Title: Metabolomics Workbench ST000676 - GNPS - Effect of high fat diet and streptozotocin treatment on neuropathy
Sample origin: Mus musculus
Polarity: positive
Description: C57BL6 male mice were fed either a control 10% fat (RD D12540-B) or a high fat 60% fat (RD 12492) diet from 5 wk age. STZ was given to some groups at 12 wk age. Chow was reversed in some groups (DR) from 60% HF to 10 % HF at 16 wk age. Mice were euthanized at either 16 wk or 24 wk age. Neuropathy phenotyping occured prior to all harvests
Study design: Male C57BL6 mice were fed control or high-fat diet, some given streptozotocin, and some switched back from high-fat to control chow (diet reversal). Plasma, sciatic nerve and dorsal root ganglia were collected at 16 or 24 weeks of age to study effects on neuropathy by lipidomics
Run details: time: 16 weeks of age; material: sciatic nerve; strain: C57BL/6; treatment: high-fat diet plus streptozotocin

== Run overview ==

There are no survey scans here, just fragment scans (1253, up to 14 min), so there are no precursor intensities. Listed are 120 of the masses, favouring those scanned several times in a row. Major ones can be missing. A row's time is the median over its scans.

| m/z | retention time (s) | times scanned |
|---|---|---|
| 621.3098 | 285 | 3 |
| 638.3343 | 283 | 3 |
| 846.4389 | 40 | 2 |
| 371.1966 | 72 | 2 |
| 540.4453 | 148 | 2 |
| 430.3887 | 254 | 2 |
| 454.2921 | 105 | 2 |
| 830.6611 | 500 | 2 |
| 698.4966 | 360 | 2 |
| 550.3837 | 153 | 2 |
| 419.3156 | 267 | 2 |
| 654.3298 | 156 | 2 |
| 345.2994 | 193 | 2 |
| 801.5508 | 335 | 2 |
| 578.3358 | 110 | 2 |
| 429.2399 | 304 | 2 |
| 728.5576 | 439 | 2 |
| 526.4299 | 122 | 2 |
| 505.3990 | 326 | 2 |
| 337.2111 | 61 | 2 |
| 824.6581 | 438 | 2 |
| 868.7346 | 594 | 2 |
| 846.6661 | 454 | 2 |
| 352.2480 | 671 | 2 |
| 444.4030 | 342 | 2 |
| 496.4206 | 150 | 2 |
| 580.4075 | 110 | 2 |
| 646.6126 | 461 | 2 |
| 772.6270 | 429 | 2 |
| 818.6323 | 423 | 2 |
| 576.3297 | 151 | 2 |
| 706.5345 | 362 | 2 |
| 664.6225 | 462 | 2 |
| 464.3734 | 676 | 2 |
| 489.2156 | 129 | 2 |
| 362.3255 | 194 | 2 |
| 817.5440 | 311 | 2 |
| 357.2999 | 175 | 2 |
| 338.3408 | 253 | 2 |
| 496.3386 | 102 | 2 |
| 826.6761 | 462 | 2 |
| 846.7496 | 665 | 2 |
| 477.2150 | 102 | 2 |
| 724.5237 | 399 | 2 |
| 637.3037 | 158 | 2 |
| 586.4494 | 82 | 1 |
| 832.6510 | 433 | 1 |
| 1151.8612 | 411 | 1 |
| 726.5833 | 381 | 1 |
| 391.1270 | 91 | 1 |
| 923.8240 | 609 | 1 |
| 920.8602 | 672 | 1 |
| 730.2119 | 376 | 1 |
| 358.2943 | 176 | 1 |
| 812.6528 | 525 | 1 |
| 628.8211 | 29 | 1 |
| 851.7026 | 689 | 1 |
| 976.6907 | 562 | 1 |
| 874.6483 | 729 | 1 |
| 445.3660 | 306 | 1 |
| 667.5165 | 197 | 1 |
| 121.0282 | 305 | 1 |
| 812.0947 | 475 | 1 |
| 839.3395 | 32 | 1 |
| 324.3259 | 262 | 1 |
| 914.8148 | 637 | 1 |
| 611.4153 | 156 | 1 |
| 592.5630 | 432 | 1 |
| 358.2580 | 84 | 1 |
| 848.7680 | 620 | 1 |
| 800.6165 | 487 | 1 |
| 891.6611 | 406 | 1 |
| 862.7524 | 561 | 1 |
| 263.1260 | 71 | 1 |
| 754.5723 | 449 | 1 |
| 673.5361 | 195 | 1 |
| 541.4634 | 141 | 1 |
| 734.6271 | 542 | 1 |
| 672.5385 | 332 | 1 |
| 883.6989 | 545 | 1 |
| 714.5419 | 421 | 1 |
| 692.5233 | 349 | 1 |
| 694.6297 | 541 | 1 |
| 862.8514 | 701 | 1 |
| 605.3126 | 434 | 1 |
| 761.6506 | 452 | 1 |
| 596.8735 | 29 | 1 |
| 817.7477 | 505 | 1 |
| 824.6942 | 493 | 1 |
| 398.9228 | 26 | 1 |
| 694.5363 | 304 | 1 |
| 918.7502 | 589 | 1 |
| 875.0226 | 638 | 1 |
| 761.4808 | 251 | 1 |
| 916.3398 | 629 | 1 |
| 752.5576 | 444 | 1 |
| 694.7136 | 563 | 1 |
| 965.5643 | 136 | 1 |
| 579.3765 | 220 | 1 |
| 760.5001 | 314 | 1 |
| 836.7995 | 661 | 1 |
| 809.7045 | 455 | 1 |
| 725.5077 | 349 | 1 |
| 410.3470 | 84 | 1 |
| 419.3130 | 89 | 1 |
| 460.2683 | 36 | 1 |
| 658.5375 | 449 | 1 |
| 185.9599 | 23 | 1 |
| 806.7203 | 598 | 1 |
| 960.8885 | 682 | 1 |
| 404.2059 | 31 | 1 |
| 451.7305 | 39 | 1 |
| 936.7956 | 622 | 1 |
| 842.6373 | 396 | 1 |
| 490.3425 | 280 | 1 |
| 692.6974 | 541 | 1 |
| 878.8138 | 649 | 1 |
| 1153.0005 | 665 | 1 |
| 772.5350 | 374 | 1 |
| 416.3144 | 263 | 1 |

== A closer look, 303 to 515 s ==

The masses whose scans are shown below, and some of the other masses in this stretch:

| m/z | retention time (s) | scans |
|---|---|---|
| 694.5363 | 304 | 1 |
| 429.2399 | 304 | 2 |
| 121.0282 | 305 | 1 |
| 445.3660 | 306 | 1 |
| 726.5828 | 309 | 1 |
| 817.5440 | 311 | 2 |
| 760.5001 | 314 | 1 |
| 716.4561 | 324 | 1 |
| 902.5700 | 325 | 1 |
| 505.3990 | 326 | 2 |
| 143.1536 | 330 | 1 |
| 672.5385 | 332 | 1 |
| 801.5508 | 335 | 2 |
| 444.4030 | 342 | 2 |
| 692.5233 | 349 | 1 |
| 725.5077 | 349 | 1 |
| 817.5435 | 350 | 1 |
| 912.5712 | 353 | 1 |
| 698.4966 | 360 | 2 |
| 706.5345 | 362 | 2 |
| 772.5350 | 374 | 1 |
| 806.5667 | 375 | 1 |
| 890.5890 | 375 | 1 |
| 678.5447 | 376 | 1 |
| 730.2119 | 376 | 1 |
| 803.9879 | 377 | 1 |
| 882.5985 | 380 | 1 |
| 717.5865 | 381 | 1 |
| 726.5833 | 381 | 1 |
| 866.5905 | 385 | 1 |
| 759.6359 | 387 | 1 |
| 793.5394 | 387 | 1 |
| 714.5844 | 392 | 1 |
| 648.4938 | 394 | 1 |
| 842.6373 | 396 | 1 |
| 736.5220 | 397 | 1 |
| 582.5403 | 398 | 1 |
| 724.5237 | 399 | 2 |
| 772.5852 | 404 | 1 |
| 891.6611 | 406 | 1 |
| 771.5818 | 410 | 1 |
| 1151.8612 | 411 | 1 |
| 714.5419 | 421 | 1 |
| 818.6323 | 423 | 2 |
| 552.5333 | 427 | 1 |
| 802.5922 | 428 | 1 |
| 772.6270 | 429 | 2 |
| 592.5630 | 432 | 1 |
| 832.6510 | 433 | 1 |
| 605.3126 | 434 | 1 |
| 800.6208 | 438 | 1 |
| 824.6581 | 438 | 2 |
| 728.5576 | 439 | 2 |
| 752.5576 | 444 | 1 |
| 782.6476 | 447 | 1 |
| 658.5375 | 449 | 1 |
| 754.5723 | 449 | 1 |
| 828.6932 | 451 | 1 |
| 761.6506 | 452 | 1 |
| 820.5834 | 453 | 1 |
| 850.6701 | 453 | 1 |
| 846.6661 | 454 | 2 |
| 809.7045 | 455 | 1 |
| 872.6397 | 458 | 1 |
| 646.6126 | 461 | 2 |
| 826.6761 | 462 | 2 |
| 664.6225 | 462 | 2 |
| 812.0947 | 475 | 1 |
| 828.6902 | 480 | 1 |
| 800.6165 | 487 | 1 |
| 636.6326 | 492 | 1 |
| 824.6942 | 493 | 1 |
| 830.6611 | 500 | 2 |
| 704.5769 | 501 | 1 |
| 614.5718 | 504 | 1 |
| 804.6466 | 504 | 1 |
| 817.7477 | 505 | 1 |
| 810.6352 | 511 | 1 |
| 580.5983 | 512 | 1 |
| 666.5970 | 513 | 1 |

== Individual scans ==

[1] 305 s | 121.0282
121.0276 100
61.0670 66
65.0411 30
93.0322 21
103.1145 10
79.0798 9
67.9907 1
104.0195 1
Tentative composition C7H5O2+. This spectrum alone may not be enough to confirm it.

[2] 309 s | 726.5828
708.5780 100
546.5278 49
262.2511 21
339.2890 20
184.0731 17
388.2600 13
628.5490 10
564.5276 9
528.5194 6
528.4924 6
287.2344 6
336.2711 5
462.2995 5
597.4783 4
C42H80NO8+; most likely C42H79NO8 as [M+H]+. No structure assigned.
Fragment ions:
- 708.5780 = C42H78NO7+ (H2O lost)
- 628.5490 = C37H74NO6+ (C5H6O2 lost)
- 388.2600 = C24H36O4+•
- 339.2890 = C21H39O3+
- 262.2511 = C18H32N+

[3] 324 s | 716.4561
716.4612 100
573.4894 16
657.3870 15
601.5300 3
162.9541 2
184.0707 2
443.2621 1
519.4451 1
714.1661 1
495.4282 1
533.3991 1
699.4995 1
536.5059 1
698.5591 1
Tentative composition C39H68NNaO7P+.
Fragment ions:
- 716.4612 = C39H68NNaO7P+ (precursor)
- 657.3870 = C36H59NaO7P+ (C3H9N lost)
- 573.4894 = C37H65O4+
- 536.5059 = C34H66NO3+

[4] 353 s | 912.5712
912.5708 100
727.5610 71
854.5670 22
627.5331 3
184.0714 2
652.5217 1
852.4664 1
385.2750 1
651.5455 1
Lipid: PS 46:10 (C52H82NO10P, [M+H]+).
Fragment ions:
- 912.5708 = C52H83NO10P+ (precursor)
- 854.5670 = C50H81NO8P+ (C2H2O2 lost)
- 627.5331 = C41H71O4+

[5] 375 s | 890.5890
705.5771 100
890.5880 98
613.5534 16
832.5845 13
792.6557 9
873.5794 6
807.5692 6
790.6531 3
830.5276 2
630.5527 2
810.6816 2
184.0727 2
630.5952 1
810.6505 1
Fragments are those of a phosphatidylserine. Mass fits PS 44:7, C50H84NO10P, as [M+H]+.
Fragment ions:
- 890.5880 = C50H85NO10P+ (precursor)
- 832.5845 = C48H83NO8P+ (C2H2O2 lost)
- 613.5534 = C41H73O3+

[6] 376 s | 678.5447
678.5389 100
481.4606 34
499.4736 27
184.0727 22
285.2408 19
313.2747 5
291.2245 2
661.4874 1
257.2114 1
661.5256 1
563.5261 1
Level 3: PC O-29:0 | C37H76NO7P | [M+H]+. Only the total of carbons and double bonds is known.
Fragment ions:
- 678.5389 = C37H77NO7P+ (precursor)
- 481.4606 = C31H61O3+
- 313.2747 = C19H37O3+
- 285.2408 = C17H33O3+
- 184.0727 = C5H15NO4P+

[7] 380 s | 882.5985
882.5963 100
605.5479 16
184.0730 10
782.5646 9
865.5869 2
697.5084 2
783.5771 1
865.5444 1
Level 3: PC 44:10 | C52H84NO8P | [M+H]+.
Fragment ions:
- 882.5963 = C52H85NO8P+ (precursor)
- 697.5084 = C46H67NO4+•
- 605.5479 = C39H73O4+
- 184.0730 = C5H15NO4P+

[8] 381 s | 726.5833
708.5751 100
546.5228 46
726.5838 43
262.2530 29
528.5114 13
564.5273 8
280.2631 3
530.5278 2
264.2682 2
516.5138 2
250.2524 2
C42H80NO8+; most likely C42H79NO8 as [M+H]+. No structure assigned.
Fragment ions:
- 726.5838 = C42H80NO8+ (precursor)
- 708.5751 = C42H78NO7+ (H2O lost)
- 546.5228 = C36H68NO2+
- 528.5114 = C36H66NO+
- 262.2530 = C18H32N+

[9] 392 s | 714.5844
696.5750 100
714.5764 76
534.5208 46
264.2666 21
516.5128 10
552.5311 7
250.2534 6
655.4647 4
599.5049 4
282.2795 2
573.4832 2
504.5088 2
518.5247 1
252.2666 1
Level 3: C41H79NO8 | [M+H]+ | HexCer 18:1;O2/17:0 or isomer.
Fragment ions:
- 696.5750 = C41H78NO7+ (H2O lost)
- 534.5208 = C35H68NO2+
- 516.5128 = C35H66NO+
- 282.2795 = C18H36NO+
- 264.2666 = C18H34N+

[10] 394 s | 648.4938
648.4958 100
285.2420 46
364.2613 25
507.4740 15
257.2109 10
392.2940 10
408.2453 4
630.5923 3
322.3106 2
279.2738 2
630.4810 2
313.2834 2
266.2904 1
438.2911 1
C35H71NO7P+; most likely C35H70NO7P as [M+H]+. No structure assigned.
Fragment ions:
- 648.4958 = C35H71NO7P+ (precursor)
- 507.4740 = C33H63O3+
- 392.2940 = C20H43NO4P+
- 364.2613 = C18H39NO4P+
- 322.3106 = C21H40NO+
- 285.2420 = C17H33O3+
- 257.2109 = C15H29O3+

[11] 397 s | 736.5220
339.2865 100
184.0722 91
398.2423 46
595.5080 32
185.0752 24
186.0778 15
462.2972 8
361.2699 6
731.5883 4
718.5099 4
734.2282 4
Level 4: C42H75NO7P+.
Fragment ions:
- 595.5080 = C40H67O3+
- 462.2972 = C23H45NO6P+
- 184.0722 = C5H15NO4P+

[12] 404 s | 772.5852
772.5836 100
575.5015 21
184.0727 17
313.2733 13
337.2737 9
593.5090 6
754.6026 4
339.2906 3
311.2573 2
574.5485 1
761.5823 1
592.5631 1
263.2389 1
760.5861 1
Precursor ion composition C43H83NO8P+; no structure assigned.
Fragment ions:
- 772.5836 = C43H83NO8P+ (precursor)
- 592.5631 = C38H74NO3+
- 575.5015 = C37H67O4+
- 339.2906 = C21H39O3+
- 337.2737 = C21H37O3+
- 313.2733 = C19H37O3+
- 311.2573 = C19H35O3+
- 184.0727 = C5H15NO4P+

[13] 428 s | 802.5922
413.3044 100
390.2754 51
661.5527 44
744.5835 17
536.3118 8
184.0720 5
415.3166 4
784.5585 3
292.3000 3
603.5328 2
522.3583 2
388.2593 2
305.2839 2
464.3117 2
Tentatively the lipid PC 36:2;O (C44H85NO9P, [M]+).
Fragment ions:
- 661.5527 = C38H78O6P+
- 390.2754 = C20H41NO4P+
- 184.0720 = C5H15NO4P+

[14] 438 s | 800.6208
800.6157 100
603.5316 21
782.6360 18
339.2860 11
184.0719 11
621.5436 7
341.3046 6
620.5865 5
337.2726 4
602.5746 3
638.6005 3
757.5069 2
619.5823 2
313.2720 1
Fragments are those of a monogalactosyldiacylglycerol. Mass fits MGDG 36:2, C45H82O10, as [M+NH4]+.
Fragment ions:
- 800.6157 = C45H86NO10+ (precursor)
- 638.6005 = C44H78O2+•
- 621.5436 = C39H73O5+
- 620.5865 = C44H76O+•
- 619.5823 = C44H75O+
- 603.5316 = C39H71O4+
- 602.5746 = C36H76NO5+
- 341.3046 = C21H41O3+
- 337.2726 = C21H37O3+
- 313.2720 = C19H37O3+

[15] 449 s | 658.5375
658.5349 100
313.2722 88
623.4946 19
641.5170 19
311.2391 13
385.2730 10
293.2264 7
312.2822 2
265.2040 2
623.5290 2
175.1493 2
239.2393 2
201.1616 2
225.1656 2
[M+NH4]+ of C41H68O5. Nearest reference: DG 16:0_22:6; the fit is partial.
Fragment ions:
- 658.5349 = C41H72NO5+ (precursor)
- 641.5170 = C41H69O5+ (NH3 lost)
- 385.2730 = C25H37O3+
- 313.2722 = C19H37O3+
- 293.2264 = C22H29+

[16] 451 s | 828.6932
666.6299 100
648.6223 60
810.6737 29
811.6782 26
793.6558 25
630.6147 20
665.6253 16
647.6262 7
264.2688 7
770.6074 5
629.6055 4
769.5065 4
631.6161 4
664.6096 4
C48H94NO9+; most likely C48H93NO9 as [M+H]+. No structure assigned.
Fragment ions:
- 793.6558 = C48H89O8+ (H2O + NH3 lost)
- 666.6299 = C46H82O2+•
- 665.6253 = C46H81O2+
- 648.6223 = C46H80O+•
- 630.6147 = C42H80NO2+
- 629.6055 = C39H81O5+
- 264.2688 = C18H34N+

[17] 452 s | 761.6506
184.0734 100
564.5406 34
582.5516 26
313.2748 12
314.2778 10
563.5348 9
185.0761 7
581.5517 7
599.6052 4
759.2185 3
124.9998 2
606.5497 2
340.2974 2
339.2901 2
[M+H]+ of SM 38:0;O2, C43H89N2O6P (rule-based lipid annotation).
Fragment ions:
- 184.0734 = C5H15NO4P+

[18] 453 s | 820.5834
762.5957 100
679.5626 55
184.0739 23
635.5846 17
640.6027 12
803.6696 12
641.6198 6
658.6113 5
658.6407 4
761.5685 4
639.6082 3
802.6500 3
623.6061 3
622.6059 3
Tentative composition C47H83NO8P+.

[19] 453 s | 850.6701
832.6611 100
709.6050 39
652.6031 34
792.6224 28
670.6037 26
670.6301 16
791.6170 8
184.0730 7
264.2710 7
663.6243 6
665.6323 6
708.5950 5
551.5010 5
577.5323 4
Appears at about the same time as scan 16, and the two masses fit one molecule, C48H93NO9, as [M+H]+ there and [M+Na]+ here. Likely the lipid HexCer 42:1;O3 (C48H93NO9, [M+Na]+). Another ion of the same compound would help confirm this.
Fragment ions:
- 832.6611 = C48H91NNaO8+ (H2O lost)
- 670.6301 = C41H84NO5+
- 652.6031 = C42H79NNaO2+

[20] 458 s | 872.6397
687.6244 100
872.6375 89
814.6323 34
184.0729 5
C48H91NO10P+; most likely C48H90NO10P as [M+H]+. No structure assigned.
Fragment ions:
- 872.6375 = C48H91NO10P+ (precursor)
- 814.6323 = C46H89NO8P+ (C2H2O2 lost)
- 687.6244 = C45H83O4+
- 184.0729 = C5H15NO4P+

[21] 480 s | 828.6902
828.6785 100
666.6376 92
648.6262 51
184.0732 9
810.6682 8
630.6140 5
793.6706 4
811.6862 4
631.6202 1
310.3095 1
C48H94NO9+; most likely C48H93NO9 as [M+H]+. No structure assigned.
Fragment ions:
- 666.6376 = C42H84NO4+
- 648.6262 = C42H82NO3+
- 630.6140 = C42H80NO2+

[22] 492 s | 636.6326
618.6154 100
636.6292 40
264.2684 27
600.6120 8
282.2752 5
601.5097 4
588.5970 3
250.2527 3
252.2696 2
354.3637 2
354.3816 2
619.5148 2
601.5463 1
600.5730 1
C41H82NO3+; most likely C41H81NO3 as [M+H]+. No structure assigned.
Fragment ions:
- 636.6292 = C41H82NO3+ (precursor)
- 618.6154 = C41H80NO2+ (H2O lost)
- 264.2684 = C18H34N+

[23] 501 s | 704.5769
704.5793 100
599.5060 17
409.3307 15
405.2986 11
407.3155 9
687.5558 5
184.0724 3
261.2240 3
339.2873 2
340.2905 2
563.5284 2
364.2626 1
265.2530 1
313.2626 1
Ion formula C43H78NO6+; adduct and structure open.
Fragment ions:
- 704.5793 = C43H78NO6+ (precursor)
- 687.5558 = C43H75O6+ (NH3 lost)
- 409.3307 = C25H45O4+
- 407.3155 = C25H43O4+
- 405.2986 = C25H41O4+
- 364.2626 = C25H34NO+
- 339.2873 = C21H39O3+
- 265.2530 = C18H33O+

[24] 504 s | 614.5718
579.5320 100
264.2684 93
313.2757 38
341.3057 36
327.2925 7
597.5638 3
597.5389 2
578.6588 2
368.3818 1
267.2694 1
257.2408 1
Ion formula C37H76NO5+; adduct and structure open. Likely class: Glycerolipids.
Fragment ions:
- 579.5320 = C37H71O4+ (H2O + NH3 lost)
- 341.3057 = C21H41O3+
- 313.2757 = C22H35N+•
- 264.2684 = C18H34N+

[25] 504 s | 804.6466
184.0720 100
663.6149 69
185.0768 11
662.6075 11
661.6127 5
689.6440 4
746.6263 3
[M+H]+ of PC 37:0, C45H90NO8P (rule-based lipid annotation).
Fragment ions:
- 662.6075 = C42H80NO4+
- 661.6127 = C43H81O4+
- 184.0720 = C5H15NO4P+

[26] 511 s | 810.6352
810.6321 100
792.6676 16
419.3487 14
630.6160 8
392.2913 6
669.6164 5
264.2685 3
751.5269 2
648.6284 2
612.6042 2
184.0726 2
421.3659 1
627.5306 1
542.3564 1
Tentative composition C47H89NO7P+. Another ion of the same compound would help confirm this.

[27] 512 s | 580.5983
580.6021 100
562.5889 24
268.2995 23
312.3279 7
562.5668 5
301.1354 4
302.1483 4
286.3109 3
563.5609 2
C38H78NO2+; most likely C38H77NO2 as [M+H]+. No structure assigned.
Possible structures for C38H77NO2 [M+H]+ (probability):
- N-[(2S,3R)-3-hydroxyoctadecan-2-yl]icosanamide, CCCCCCCCCCCCCCCCCCCC(=O)NC(C)C(O)CCCCCCCCCCCCCCC 29%
- N-(1-hydroxyoctadecan-2-yl)icosanamide, CCCCCCCCCCCCCCCCCCCC(=O)NC(CO)CCCCCCCCCCCCCCCC 10%
- other 61%
Fragment ions:
- 580.6021 = C38H78NO2+ (precursor)
- 562.5889 = C38H76NO+ (H2O lost)
- 286.3109 = C18H40NO+
- 268.2995 = C18H38N+

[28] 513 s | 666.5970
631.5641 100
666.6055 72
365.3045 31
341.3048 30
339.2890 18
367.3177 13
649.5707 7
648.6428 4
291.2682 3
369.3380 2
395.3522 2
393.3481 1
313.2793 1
C41H80NO5+; most likely C41H76O5 as [M+NH4]+. No structure assigned.
Fragment ions:
- 666.6055 = C41H80NO5+ (precursor)
- 631.5641 = C41H75O4+ (H2O + NH3 lost)
- 365.3045 = C23H41O3+
- 341.3048 = C21H41O3+
- 339.2890 = C21H39O3+

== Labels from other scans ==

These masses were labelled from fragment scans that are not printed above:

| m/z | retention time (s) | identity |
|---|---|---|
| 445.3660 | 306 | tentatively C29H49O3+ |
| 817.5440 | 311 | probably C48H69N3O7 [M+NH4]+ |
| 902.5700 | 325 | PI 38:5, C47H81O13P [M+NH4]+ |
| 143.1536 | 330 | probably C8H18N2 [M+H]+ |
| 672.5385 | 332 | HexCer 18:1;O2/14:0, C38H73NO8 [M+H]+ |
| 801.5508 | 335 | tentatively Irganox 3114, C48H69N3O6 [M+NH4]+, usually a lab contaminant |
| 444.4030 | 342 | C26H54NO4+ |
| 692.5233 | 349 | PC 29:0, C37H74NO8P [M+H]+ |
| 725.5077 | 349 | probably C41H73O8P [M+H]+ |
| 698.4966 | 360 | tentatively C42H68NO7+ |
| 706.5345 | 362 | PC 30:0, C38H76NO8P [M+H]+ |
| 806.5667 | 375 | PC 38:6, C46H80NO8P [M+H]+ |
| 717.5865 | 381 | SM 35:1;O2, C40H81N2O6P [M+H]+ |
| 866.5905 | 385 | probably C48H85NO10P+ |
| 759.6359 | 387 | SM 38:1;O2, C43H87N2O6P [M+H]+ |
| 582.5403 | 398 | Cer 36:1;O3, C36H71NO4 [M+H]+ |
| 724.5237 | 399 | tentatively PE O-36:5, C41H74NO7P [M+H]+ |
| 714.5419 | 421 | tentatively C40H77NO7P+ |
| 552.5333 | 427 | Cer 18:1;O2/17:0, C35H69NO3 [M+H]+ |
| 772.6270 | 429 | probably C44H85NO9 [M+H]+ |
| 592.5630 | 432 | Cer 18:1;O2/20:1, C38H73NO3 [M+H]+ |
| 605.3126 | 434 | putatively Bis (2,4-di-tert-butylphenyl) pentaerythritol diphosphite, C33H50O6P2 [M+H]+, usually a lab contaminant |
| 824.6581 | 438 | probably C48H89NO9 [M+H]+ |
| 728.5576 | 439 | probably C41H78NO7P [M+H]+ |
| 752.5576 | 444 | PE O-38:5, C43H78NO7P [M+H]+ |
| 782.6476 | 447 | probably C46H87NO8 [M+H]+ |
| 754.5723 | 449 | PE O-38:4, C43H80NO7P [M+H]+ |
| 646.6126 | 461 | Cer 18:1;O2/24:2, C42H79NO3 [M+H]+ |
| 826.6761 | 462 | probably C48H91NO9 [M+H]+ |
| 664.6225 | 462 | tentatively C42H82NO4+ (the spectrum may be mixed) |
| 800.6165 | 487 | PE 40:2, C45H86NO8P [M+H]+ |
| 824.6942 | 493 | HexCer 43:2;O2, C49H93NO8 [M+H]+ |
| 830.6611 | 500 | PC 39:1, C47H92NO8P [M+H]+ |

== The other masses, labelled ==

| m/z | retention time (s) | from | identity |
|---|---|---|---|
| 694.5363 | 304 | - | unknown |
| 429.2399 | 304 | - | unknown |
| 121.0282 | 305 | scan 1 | tentatively C7H5O2+ |
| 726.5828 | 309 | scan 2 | probably C42H79NO8 [M+H]+ |
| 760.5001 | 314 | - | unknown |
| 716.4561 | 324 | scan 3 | tentatively C39H68NNaO7P+ |
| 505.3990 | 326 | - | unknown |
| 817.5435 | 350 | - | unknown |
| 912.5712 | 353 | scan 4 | PS 46:10, C52H82NO10P [M+H]+ |
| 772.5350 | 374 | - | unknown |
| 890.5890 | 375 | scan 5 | PS 44:7, C50H84NO10P [M+H]+ |
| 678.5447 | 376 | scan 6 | PC O-29:0, C37H76NO7P [M+H]+ |
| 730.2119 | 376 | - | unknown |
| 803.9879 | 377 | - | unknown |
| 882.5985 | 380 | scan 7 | PC 44:10, C52H84NO8P [M+H]+ |
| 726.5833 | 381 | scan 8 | probably C42H79NO8 [M+H]+ |
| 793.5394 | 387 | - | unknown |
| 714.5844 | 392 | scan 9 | tentatively HexCer 18:1;O2/17:0 or an isomer, C41H79NO8 [M+H]+ |
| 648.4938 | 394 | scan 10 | probably C35H70NO7P [M+H]+ |
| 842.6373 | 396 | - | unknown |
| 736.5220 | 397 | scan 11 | C42H75NO7P+ |
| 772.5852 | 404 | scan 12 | C43H83NO8P+ |
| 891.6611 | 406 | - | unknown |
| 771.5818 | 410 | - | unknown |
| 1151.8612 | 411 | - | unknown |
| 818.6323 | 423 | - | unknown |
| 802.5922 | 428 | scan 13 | tentatively PC 36:2;O, C44H85NO9P [M]+ |
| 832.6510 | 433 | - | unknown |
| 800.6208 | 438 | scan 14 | MGDG 36:2, C45H82O10 [M+NH4]+ |
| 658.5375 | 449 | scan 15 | tentatively DG 16:0_22:6 or an isomer, C41H68O5 [M+NH4]+ |
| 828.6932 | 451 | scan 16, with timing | probably [M+H]+ of the molecule that gives 850.6701 (likely HexCer 42:1;O3) |
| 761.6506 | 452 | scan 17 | SM 38:0;O2, C43H89N2O6P [M+H]+ |
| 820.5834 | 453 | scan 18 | tentatively C47H83NO8P+ |
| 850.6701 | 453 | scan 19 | likely HexCer 42:1;O3, C48H93NO9 [M+Na]+ |
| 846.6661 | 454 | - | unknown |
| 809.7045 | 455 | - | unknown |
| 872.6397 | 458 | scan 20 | probably C48H90NO10P [M+H]+ |
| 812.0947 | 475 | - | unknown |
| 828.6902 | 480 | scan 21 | probably C48H93NO9 [M+H]+ |
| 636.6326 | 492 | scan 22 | probably C41H81NO3 [M+H]+ |
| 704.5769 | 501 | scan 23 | C43H78NO6+ |
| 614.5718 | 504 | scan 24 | C37H76NO5+ |
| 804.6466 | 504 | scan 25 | PC 37:0, C45H90NO8P [M+H]+ |
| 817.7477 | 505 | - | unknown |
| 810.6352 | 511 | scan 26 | tentatively C47H89NO7P+ |
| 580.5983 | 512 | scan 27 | probably C38H77NO2 [M+H]+ |
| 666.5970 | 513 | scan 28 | probably C41H76O5 [M+NH4]+ |

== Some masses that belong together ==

- At 453 s, 2 masses probably come from one molecule, likely HexCer 42:1;O3 (C48H93NO9): 850.6701 [M+Na]+ and 828.6932 [M+H]+.